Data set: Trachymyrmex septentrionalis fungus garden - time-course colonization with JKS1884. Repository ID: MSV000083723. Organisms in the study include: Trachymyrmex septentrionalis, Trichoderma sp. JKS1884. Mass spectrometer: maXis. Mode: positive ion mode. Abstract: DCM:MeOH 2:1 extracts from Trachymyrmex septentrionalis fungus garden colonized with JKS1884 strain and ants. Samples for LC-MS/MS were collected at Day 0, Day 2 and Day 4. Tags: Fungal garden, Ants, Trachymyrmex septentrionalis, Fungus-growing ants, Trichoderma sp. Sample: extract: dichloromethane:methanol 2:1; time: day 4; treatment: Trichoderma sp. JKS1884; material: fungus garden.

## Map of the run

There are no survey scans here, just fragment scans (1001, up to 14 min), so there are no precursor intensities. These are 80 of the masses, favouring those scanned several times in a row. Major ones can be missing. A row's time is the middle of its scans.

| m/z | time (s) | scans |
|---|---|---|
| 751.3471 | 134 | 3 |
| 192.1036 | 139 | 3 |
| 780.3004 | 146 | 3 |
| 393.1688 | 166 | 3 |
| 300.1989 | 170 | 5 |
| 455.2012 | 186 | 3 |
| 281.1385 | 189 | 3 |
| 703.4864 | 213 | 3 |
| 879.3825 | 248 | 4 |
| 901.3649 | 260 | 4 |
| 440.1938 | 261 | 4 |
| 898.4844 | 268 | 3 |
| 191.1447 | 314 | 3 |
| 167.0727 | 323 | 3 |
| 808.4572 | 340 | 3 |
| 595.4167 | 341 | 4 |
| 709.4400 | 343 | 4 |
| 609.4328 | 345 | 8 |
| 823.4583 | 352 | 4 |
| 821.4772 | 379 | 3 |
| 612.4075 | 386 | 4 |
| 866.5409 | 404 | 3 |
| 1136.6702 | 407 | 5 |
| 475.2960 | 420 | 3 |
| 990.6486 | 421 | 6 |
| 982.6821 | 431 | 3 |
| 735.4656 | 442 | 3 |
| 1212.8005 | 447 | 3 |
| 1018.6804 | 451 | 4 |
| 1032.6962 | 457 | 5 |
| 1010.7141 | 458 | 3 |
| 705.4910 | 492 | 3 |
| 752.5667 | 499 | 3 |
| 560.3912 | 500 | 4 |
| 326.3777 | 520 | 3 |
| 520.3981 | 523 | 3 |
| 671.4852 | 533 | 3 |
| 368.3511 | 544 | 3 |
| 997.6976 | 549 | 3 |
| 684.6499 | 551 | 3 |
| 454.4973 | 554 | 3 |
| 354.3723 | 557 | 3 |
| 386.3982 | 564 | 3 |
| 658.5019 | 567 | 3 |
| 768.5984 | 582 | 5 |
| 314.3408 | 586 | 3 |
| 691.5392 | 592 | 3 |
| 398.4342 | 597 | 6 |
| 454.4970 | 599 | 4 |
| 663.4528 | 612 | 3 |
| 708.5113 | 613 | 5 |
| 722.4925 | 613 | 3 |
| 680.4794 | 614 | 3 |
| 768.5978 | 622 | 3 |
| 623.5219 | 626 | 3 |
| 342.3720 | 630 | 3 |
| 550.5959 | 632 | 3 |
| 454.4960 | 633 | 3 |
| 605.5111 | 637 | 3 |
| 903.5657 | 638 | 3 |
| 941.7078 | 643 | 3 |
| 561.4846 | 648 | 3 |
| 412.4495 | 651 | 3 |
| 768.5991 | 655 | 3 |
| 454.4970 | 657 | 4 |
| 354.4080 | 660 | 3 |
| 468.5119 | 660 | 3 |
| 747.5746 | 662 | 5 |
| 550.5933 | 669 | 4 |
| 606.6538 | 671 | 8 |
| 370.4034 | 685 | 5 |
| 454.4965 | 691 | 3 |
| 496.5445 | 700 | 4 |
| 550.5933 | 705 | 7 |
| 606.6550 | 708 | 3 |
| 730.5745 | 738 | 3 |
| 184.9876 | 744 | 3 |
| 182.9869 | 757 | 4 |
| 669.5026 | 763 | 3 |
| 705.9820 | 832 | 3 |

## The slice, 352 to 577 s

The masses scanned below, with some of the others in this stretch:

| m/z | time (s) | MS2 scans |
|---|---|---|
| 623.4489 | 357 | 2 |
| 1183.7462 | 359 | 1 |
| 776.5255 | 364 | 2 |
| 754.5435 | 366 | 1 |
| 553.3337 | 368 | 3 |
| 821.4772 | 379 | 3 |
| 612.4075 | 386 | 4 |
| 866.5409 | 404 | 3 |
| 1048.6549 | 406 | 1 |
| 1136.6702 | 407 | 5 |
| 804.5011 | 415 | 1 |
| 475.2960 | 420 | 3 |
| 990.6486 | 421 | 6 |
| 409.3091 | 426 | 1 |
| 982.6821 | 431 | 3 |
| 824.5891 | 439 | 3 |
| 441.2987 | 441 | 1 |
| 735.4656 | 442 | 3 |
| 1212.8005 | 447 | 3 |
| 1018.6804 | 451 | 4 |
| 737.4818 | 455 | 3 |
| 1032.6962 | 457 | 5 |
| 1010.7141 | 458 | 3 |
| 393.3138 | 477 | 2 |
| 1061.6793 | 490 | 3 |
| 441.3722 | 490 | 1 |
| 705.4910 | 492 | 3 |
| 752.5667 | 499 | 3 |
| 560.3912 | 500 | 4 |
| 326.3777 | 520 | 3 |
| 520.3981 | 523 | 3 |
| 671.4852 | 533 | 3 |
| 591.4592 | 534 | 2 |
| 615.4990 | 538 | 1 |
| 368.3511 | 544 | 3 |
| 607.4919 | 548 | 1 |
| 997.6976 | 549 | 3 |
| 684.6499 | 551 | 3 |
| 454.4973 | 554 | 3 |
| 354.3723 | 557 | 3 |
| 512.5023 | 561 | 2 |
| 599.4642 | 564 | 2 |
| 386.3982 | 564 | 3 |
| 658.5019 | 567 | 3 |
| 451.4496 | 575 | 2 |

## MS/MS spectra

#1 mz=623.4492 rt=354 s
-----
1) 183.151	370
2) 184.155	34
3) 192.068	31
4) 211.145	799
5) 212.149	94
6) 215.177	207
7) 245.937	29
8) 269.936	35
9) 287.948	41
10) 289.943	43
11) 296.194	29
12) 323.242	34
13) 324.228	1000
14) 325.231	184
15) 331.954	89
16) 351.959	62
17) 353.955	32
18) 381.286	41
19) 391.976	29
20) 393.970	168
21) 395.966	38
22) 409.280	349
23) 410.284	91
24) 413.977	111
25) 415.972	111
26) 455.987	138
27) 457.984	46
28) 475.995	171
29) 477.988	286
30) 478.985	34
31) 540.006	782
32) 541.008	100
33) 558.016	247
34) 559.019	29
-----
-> Tentatively CCC(C)C(NC(=O)C1CCCN1)C(=O)NC(CC(C)C)C(=O)NC(C)(C)C(=O)N1CCCC1C(=O)NC(CO)CC(C)C or a related isomer (C32H58N6O6, [M+H]+). Estimated probability 0.50.
Possible structures for C32H58N6O6 [M+H]+ (probability):
CCC(C)C(NC(=O)C1CCCN1)C(=O)NC(CC(C)C)C(=O)NC(C)(C)C(=O)N1CCCC1C(=O)NC(CO)CC(C)C, p=0.20
something else, p=0.80
Assigned peaks:
215.177: C11H23N2O2+
211.145: C11H19N2O2+
183.151: C10H19N2O+

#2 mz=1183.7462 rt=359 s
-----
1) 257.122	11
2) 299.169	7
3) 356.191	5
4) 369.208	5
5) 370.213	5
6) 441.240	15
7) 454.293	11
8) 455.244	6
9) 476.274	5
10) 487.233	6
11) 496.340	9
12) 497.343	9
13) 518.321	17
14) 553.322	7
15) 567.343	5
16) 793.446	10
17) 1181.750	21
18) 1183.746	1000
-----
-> Ion formula probably C57H100N12NaO13+. This ion alone may not settle the call. Estimated probability 0.51.

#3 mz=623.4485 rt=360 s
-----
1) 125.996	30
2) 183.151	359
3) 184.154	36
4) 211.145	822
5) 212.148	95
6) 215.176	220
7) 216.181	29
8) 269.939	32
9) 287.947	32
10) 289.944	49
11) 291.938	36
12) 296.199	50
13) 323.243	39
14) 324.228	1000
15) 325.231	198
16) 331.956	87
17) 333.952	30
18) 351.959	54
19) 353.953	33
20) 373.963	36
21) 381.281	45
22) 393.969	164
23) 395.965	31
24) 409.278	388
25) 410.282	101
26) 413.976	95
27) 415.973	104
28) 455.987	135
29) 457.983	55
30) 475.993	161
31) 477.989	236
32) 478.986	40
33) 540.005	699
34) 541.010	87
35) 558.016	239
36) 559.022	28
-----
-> Tentatively CCC(C)C(NC(=O)C1CCCN1)C(=O)NC(CC(C)C)C(=O)NC(C)(C)C(=O)N1CCCC1C(=O)NC(CO)CC(C)C or a related isomer (C32H58N6O6, [M+H]+). Estimated probability 0.50.
Possible structures for C32H58N6O6 [M+H]+ (probability):
CCC(C)C(NC(=O)C1CCCN1)C(=O)NC(CC(C)C)C(=O)NC(C)(C)C(=O)N1CCCC1C(=O)NC(CO)CC(C)C, p=0.20
something else, p=0.80
Assigned peaks:
409.278: C16H37N6O6+
296.199: C15H26N3O3+
215.176: C11H23N2O2+
211.145: C11H19N2O2+
183.151: C10H19N2O+

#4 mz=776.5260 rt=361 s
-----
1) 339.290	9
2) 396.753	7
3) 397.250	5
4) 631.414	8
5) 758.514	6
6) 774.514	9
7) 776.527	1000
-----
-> Ion formula probably C38H71N7NaO8+. This ion alone may not settle the call. Estimated probability 0.70.
Assigned peaks:
776.527: C38H71N7NaO8+ (precursor)
758.514: C38H69N7NaO7+ loss of H2O

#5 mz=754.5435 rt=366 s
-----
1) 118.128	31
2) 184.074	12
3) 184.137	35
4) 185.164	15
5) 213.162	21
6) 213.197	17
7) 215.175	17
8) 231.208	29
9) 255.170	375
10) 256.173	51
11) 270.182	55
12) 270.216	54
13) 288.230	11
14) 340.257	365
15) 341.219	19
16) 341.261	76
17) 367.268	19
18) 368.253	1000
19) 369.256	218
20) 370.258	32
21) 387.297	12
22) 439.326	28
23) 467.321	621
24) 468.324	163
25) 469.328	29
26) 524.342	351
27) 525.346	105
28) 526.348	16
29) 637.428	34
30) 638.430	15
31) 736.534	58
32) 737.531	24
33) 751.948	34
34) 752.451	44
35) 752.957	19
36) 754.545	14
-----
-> Tentatively Hypocrin NPDG C, CCCCCCCC(=O)NC(C)(C)C(=O)NCC(=O)NC(CC(C)C)C(=O)NC(C)(C)C(=O)NCC(=O)NC(C(=O)NC(CO)CC(C)C)C(C)CC or a related isomer (C38H71N7O8, [M+H]+). Estimated probability 0.52. Class: Polypeptides.
Assigned peaks:
754.545: C38H72N7O8+ (precursor)
736.534: C38H70N7O7+ loss of H2O
524.342: C21H46N7O8+
467.321: C19H43N6O7+
368.253: C14H34N5O6+
340.257: C13H34N5O5+
270.182: C13H24N3O3+

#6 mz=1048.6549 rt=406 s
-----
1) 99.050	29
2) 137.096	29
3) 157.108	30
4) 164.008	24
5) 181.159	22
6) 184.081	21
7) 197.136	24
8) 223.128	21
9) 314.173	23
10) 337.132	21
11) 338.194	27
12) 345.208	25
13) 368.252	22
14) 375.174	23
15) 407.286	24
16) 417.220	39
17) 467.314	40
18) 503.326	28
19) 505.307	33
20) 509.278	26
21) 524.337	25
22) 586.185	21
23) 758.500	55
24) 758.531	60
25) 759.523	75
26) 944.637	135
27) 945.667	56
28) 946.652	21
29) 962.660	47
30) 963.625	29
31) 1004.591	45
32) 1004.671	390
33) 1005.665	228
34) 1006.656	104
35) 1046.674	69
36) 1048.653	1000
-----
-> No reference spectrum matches. No confident formula. Mass differences fit C2H2O to 1006.656, CO2 to 1004.671, C3H2O3 to 962.660.

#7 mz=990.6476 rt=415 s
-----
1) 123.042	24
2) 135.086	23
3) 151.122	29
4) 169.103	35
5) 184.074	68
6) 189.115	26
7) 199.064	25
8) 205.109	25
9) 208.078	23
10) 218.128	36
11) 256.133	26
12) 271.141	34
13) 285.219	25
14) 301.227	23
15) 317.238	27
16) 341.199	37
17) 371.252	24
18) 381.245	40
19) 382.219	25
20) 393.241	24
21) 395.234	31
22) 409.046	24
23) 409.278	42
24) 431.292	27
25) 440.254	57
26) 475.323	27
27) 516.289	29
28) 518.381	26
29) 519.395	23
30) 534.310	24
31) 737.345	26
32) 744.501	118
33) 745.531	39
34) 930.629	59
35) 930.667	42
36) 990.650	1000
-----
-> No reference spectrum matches. No confident formula. Mass differences fit C2H4O2 to 930.629. Low-mass fragments fit 169.103 C13H13+.

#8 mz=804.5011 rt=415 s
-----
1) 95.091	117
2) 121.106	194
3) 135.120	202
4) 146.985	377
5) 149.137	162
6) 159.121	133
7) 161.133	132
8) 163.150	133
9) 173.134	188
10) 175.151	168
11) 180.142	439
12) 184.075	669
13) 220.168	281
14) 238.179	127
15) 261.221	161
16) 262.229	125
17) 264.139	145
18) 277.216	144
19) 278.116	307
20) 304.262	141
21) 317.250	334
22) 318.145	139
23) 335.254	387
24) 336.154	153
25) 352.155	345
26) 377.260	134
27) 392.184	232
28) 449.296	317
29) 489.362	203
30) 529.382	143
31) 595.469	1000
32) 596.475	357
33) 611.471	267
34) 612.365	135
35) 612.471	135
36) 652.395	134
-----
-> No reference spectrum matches. No confident formula. Low-mass fragments fit 173.134 C13H17+, 163.150 C12H19+.

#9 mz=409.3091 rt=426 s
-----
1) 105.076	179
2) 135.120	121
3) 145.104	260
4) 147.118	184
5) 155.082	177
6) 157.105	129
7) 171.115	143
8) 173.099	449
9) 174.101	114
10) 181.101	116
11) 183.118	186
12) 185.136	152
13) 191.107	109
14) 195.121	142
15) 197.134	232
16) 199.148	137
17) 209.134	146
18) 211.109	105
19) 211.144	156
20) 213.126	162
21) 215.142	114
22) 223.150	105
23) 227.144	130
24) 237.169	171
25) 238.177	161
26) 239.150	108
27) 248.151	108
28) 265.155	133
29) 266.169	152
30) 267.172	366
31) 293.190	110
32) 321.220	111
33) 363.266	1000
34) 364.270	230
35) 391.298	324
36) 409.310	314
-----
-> Ion formula probably C28H41O2+. This scan alone may not settle the call.

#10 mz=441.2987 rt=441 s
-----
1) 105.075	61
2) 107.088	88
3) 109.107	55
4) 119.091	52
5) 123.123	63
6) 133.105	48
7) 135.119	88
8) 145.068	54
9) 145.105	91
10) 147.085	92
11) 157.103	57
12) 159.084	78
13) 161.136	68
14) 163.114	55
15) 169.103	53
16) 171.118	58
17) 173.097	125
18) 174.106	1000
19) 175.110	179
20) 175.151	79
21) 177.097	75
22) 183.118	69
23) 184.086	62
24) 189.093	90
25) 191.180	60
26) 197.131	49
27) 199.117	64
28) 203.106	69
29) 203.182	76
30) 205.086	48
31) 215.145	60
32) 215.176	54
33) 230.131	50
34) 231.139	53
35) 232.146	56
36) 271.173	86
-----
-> Ion formula probably C28H41O4+. This scan alone may not settle the call. Some main peaks are unassigned, so the spectrum may be mixed.

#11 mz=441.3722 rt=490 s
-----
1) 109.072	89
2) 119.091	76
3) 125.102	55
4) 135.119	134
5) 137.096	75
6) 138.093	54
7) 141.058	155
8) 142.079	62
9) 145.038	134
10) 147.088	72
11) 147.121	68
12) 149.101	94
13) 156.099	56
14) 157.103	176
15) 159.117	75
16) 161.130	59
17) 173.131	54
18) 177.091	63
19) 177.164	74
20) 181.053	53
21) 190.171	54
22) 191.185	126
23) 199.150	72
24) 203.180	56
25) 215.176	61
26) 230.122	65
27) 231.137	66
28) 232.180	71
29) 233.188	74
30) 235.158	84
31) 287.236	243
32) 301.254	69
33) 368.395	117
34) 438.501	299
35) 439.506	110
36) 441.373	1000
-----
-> Ion formula probably C30H49O2+.

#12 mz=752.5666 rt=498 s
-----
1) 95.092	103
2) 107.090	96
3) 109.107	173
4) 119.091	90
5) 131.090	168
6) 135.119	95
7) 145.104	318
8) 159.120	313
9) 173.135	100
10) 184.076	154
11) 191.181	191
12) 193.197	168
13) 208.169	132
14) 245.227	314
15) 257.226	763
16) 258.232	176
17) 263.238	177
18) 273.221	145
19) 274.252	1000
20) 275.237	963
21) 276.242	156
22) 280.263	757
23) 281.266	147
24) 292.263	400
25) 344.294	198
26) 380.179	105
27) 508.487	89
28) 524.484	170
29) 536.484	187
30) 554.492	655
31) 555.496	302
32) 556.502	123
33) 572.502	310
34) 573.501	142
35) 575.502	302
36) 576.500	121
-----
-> Probably HexCer 37:4;O3, C43H77NO9, as [M+H]+. Estimated probability 0.78.
Assigned peaks:
576.500: C36H66NO4+ loss of C7H12O5
524.484: C36H62NO+
275.237: C19H31O+
273.221: C19H29O+
263.238: C18H31O+
257.226: C19H29+
245.227: C18H29+
193.197: C14H25+
191.181: C14H23+
184.076: C12H10NO+

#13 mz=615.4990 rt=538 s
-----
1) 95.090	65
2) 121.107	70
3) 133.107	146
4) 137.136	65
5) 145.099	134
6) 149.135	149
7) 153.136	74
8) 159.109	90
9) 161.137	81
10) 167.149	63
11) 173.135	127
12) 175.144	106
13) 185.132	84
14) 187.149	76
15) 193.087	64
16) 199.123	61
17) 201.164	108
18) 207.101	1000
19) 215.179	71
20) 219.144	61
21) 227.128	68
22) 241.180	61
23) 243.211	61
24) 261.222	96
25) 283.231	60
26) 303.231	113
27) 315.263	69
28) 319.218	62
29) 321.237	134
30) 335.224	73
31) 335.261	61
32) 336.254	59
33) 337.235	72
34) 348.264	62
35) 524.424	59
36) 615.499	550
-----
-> Ion formula probably C39H67O5+. This scan alone may not settle the call.

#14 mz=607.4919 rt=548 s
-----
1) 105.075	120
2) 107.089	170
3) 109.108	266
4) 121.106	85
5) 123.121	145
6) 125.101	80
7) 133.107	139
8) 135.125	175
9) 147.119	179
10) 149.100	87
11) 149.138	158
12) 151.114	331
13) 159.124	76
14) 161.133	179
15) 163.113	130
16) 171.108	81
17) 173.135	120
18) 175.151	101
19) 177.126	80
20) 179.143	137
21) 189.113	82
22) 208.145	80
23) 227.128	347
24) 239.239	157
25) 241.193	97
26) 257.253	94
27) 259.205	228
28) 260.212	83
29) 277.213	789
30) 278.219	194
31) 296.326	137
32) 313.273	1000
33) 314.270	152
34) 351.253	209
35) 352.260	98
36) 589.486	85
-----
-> Ion formula probably C37H67O6+. This scan alone may not settle the call.

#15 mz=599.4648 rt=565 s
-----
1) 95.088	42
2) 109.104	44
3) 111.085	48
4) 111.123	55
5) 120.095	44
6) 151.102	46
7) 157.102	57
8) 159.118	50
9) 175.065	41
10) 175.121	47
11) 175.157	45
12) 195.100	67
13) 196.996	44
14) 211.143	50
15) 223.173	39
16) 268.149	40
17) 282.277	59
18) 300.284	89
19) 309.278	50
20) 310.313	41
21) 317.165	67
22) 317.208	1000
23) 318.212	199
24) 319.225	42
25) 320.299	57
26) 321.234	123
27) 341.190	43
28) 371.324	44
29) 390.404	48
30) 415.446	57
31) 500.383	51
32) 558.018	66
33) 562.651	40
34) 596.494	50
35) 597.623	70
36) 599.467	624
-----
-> Ion formula probably C36H64NaO5+. This scan alone may not settle the call. Estimated probability 0.71.
Assigned peaks:
599.467: C36H64NaO5+ (precursor)
319.225: C18H32NaO3+
317.208: C18H30NaO3+
195.100: C9H16NaO3+
159.118: C12H15+
157.102: C12H13+

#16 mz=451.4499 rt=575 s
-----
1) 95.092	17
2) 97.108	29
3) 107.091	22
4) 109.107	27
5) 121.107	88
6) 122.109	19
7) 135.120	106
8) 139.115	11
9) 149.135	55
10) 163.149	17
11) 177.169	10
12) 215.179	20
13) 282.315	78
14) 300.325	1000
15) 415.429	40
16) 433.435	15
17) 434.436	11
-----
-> Ion formula probably C30H59O2+. This scan alone may not settle the call. Some main peaks are unassigned, so the spectrum may be mixed.

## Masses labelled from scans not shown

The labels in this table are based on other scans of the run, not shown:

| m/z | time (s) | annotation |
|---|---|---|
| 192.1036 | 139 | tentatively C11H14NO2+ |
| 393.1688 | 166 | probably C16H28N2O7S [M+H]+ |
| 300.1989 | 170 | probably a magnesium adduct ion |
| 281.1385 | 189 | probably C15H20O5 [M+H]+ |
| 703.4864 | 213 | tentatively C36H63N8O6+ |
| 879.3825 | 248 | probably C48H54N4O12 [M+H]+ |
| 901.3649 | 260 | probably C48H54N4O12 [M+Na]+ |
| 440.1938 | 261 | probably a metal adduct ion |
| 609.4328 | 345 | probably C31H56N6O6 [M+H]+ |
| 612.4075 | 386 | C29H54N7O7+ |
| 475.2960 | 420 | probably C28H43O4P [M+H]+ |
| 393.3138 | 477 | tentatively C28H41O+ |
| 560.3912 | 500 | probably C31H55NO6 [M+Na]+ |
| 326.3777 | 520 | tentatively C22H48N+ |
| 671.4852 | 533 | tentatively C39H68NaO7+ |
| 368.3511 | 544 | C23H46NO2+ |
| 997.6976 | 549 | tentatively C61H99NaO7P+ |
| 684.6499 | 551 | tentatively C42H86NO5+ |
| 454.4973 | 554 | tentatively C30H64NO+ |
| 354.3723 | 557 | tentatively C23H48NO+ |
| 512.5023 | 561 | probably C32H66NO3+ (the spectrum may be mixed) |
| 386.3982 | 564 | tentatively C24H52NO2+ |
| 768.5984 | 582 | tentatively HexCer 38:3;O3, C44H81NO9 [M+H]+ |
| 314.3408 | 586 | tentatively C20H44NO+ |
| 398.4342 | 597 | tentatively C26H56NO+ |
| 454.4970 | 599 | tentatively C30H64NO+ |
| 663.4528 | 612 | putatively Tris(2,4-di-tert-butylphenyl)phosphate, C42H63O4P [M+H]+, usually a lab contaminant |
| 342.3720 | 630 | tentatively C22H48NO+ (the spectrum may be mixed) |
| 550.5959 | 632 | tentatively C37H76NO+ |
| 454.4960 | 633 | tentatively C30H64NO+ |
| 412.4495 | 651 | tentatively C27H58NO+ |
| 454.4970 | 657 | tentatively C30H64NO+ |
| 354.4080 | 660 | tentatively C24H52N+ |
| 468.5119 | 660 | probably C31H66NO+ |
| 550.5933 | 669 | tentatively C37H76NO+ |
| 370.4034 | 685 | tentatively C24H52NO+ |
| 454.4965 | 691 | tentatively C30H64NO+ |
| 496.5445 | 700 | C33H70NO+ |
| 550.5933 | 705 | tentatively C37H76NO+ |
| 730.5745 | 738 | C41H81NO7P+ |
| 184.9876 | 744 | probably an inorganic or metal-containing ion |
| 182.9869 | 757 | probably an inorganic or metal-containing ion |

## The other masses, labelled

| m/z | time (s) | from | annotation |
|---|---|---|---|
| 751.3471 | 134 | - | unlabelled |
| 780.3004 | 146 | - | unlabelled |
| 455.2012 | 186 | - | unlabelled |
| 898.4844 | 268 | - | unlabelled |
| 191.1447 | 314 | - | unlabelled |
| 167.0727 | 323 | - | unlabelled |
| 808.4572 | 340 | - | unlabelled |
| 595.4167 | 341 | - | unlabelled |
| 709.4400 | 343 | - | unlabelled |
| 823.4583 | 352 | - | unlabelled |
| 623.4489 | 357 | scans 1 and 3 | tentatively CCC(C)C(NC(=O)C1CCCN1)C(=O)NC(CC(C)C)C(=O)NC(C)(C)C(=O)N1CCCC1C(=O)NC(CO)CC(C)C or an isomer, C32H58N6O6 [M+H]+ |
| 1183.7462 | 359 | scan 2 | tentatively C57H100N12NaO13+ |
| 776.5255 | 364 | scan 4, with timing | probably [M+Na]+ of the molecule that gives 754.5435 (tentatively Hypocrin NPDG C or an isomer) |
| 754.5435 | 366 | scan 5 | tentatively Hypocrin NPDG C or an isomer, C38H71N7O8 [M+H]+ |
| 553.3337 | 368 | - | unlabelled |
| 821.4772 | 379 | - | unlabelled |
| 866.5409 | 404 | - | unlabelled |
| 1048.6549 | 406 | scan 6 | unlabelled |
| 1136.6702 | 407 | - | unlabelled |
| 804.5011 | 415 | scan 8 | unlabelled |
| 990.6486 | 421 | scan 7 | unlabelled |
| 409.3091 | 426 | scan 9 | tentatively C28H41O2+ |
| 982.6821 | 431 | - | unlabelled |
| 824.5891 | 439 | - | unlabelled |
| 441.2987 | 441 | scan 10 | tentatively C28H41O4+ (the spectrum may be mixed) |
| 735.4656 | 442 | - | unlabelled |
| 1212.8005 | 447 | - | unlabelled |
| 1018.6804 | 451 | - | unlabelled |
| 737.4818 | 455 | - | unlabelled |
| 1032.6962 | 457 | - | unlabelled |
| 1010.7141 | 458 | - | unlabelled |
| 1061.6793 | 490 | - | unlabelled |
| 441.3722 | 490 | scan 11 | tentatively C30H49O2+ |
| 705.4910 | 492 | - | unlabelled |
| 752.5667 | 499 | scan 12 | likely HexCer 37:4;O3, C43H77NO9 [M+H]+ |
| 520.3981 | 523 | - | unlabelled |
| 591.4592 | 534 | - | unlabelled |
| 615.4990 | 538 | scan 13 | tentatively C39H67O5+ |
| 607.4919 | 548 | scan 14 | tentatively C37H67O6+ |
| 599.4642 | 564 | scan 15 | tentatively C36H64NaO5+ |
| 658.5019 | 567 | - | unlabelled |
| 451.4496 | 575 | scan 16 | tentatively C30H59O2+ (the spectrum may be mixed) |
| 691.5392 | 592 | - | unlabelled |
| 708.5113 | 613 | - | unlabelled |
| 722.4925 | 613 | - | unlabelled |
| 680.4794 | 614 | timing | probably [M+NH4]+ of the molecule that gives 663.4528 (putatively Tris(2,4-di-tert-butylphenyl)phosphate), usually a lab contaminant |
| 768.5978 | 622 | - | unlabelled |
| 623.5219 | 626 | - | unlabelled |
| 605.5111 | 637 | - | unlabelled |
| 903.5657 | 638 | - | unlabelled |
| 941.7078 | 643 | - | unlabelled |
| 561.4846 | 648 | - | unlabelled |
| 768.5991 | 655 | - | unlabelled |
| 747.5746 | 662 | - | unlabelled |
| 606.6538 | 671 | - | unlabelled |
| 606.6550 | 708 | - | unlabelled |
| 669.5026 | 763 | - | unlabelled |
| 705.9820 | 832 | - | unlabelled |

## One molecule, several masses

- At 366 s, 2 masses probably come from one molecule, tentatively Hypocrin NPDG C or an isomer (C38H71N7O8): 754.5435 [M+H]+ and 776.5255 [M+Na]+.
- At 612 s, 2 masses probably come from one molecule, putatively Tris(2,4-di-tert-butylphenyl)phosphate (C42H63O4P), usually a lab contaminant: 663.4528 [M+H]+ and 680.4794 [M+NH4]+.